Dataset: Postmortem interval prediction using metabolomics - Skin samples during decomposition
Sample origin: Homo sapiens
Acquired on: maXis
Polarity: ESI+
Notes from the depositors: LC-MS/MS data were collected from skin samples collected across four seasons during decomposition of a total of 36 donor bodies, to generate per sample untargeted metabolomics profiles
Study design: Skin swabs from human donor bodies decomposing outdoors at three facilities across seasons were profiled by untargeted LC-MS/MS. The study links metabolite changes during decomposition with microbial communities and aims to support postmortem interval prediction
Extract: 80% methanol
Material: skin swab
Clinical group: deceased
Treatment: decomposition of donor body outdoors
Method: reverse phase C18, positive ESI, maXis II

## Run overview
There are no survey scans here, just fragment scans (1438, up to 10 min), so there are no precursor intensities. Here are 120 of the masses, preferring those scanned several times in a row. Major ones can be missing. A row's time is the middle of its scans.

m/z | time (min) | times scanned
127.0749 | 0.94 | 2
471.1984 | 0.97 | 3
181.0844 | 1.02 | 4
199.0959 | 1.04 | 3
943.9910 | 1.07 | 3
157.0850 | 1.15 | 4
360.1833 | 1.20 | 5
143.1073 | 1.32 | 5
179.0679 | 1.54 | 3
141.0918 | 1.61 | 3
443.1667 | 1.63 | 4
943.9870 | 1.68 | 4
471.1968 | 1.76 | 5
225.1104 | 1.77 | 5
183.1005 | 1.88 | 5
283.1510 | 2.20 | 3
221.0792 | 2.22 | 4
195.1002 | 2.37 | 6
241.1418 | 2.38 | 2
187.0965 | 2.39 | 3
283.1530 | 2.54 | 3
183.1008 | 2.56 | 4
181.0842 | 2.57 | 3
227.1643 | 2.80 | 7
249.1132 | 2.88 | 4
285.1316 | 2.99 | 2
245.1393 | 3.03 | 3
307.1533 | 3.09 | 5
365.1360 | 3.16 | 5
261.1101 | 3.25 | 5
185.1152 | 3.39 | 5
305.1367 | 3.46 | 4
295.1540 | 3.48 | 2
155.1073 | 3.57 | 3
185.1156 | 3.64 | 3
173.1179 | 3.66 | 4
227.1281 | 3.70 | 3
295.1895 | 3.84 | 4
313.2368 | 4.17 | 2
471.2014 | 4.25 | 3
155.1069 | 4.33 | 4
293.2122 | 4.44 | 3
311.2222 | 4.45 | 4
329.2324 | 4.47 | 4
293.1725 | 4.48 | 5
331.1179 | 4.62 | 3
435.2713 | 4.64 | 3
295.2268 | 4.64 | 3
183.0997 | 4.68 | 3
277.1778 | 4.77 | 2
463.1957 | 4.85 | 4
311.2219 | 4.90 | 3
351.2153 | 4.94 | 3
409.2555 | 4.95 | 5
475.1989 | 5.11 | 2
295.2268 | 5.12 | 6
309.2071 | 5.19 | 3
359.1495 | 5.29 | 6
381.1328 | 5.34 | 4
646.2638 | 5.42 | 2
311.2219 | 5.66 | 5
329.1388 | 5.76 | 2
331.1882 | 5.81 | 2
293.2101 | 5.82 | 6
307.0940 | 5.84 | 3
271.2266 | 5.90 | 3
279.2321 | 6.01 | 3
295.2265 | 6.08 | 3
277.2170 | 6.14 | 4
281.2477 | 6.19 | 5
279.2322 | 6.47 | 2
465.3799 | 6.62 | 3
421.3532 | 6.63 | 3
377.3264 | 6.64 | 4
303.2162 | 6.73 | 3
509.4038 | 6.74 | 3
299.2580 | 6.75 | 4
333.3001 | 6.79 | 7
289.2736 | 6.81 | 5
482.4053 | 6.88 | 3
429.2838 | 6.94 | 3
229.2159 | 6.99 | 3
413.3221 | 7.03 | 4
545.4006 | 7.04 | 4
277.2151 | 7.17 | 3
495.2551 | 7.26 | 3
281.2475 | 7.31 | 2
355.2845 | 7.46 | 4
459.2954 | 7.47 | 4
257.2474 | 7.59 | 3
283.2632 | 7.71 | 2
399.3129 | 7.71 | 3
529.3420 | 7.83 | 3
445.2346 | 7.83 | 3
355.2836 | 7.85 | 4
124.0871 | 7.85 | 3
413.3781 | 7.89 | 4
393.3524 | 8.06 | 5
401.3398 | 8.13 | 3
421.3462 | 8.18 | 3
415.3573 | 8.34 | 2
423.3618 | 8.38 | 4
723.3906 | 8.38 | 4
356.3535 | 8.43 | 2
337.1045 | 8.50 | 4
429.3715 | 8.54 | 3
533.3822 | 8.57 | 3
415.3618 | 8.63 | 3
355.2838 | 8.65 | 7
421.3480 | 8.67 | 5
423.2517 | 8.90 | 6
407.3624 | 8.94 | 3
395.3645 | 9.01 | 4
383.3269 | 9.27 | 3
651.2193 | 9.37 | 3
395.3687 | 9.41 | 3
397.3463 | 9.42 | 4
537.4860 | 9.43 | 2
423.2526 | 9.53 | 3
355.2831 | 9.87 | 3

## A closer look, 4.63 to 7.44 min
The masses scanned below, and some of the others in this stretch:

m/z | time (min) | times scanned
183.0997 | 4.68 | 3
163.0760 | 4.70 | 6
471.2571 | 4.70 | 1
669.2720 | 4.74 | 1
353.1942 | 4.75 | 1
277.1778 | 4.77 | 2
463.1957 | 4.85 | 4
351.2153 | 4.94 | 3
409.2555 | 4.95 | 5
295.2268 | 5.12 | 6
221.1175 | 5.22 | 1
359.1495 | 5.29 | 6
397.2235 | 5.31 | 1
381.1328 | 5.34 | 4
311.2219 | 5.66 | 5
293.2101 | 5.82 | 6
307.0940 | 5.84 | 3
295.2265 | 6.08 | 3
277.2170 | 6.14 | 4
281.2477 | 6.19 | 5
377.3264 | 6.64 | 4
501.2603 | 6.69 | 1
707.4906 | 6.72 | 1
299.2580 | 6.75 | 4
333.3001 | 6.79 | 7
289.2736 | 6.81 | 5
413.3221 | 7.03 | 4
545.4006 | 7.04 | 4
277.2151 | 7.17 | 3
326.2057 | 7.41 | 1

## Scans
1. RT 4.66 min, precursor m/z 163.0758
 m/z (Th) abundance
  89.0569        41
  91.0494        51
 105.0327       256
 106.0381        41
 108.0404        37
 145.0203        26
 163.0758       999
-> Ion formula C10H11O2+; adduct and structure open. This scan alone may not settle the call.
Peak formulas, by exact mass: 105.0327 C7H5O+ (loss of C3H6O); 163.0758 C10H11O2+ precursor
Candidates for C10H10O2 [M+H]+, with the chance of each: Allyl benzoate, C=CCOC(=O)c1ccccc1: 26%; Benzoylacetone, CC(=O)CC(=O)c1ccccc1: 16%; cyclopropyl benzoate, O=C(OC1CC1)c1ccccc1: 5%; 2-(oxiran-2-yl)-1-phenylethanone, O=C(CC1CO1)c1ccccc1: 3%; other: 50%

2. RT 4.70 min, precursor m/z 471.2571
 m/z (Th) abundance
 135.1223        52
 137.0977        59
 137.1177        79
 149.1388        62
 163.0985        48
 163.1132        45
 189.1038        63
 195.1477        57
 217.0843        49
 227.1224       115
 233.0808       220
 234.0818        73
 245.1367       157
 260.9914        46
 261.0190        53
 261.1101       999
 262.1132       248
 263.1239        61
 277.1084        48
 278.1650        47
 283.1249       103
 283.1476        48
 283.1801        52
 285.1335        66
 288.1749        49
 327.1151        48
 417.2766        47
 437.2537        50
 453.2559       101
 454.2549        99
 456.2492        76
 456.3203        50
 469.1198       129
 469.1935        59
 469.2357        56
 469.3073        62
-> Fragments with one fitting formula: 149.1388 C5H17N4O+, 137.0977 C9H13O+. No confident formula. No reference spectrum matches.

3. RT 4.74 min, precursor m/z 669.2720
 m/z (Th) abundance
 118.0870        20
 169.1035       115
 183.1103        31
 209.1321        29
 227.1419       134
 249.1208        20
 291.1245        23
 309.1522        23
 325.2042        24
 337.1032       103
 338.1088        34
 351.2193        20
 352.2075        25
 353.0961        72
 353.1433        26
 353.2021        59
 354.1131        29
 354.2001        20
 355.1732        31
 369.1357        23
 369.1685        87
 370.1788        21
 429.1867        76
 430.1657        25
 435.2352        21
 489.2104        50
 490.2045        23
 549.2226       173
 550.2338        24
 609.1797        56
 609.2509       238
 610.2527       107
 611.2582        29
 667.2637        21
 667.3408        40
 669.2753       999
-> Mass differences fit C2H4O2 to 609.2509, C6H12O6 to 489.2104. Fragments with one fitting formula: 118.0870 C5H12NO2+. No confident formula. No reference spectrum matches.

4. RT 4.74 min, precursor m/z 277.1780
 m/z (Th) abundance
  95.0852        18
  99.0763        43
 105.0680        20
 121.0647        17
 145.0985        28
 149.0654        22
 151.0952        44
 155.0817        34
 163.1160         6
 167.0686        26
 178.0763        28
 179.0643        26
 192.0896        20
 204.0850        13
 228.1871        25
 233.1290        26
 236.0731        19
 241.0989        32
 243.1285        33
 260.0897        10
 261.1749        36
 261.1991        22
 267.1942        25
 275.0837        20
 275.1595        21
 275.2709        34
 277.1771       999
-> Ion formula probably C15H26NaO3+. This scan alone may not settle the call.

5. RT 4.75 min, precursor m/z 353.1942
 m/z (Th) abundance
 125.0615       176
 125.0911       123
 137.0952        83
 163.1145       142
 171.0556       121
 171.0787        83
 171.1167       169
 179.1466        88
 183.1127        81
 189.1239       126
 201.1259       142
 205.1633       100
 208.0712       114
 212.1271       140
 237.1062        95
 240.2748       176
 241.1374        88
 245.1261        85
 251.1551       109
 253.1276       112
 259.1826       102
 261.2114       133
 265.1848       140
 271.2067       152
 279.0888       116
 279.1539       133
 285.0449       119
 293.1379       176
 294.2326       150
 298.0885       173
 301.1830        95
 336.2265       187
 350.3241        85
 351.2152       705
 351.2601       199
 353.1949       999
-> Ion formula probably C17H30NaO6+. This ion alone may not settle the call.

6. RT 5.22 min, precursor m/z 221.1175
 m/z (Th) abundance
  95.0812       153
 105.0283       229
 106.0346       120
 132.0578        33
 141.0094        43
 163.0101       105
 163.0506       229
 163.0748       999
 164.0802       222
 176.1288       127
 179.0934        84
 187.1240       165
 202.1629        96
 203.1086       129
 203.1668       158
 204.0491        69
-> Ion formula C13H17O3+; adduct and structure open. This scan alone may not settle the call.

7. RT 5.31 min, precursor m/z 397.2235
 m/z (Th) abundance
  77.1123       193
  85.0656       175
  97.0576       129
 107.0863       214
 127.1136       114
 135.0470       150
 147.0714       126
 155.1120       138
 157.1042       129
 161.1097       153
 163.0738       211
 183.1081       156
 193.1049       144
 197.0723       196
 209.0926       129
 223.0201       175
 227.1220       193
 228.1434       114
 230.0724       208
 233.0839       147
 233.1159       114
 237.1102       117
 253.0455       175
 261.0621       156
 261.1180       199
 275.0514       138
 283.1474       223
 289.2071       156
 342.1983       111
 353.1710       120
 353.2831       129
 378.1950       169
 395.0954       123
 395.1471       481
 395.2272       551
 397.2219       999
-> Fragments with one fitting formula: 127.1136 C8H15O+, 107.0863 C8H11+. No confident formula. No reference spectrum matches.

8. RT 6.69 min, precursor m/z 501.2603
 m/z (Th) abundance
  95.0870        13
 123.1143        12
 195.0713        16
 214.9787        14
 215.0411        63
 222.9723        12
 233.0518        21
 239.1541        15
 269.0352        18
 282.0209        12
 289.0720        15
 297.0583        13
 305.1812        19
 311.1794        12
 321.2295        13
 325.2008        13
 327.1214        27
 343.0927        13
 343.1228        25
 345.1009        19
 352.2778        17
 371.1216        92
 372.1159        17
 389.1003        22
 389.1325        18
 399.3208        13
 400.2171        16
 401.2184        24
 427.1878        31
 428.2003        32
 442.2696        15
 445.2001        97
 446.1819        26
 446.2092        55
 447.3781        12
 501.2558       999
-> Mass differences fit C4H8 to 445.2001. Fragments with one fitting formula: 95.0870 C7H11+. No confident formula. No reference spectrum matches.

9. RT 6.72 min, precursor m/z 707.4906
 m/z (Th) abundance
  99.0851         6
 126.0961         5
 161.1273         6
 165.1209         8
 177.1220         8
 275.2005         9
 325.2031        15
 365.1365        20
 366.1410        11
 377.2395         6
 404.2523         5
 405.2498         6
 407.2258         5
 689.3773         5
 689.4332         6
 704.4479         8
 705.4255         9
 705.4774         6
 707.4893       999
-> Ion formula probably C35H72NaO12+. This ion alone may not settle the call.

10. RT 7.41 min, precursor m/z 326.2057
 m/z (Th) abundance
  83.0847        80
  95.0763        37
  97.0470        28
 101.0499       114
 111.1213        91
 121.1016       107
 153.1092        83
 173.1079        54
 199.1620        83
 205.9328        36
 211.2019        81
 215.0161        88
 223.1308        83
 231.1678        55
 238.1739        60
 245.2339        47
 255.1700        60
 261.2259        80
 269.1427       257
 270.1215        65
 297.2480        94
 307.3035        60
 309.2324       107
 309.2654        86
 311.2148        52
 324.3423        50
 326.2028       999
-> Fragments with one fitting formula: 121.1016 C9H13+, 83.0847 C6H11+. No confident formula. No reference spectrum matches.

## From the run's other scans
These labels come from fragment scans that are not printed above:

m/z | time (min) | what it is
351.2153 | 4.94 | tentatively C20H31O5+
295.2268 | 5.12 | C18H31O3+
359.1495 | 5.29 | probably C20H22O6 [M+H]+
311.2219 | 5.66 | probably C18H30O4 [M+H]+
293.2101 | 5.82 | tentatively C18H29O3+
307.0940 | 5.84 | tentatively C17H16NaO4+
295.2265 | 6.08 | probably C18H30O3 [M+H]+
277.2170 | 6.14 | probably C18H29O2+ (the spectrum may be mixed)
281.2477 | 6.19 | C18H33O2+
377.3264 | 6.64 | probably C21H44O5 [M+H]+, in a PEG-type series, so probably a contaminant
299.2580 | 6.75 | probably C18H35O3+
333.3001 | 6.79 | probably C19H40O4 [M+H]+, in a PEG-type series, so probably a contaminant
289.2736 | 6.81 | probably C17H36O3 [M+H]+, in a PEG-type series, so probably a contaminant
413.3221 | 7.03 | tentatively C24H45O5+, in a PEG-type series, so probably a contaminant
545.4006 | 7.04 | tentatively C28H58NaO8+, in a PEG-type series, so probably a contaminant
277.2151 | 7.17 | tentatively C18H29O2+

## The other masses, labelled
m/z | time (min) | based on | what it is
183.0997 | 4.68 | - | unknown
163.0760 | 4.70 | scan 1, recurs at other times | probably C10H11O2+ (perhaps background, or a peak's tail)
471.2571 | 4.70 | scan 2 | unknown
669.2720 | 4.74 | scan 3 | unknown
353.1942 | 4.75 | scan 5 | tentatively C17H30NaO6+
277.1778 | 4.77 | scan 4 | tentatively C15H26NaO3+
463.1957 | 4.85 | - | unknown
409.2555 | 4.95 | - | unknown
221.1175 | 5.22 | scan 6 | probably C13H17O3+
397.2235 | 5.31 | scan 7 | unknown
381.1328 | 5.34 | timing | probably [M+Na]+ of the molecule that gives 359.1495 (C20H22O6)
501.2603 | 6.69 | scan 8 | unknown
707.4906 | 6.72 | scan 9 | tentatively C35H72NaO12+
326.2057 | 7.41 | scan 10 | unknown

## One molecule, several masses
- At 5.29 min, 2 masses probably come from one molecule, C20H22O6: 359.1495 [M+H]+ and 381.1328 [M+Na]+.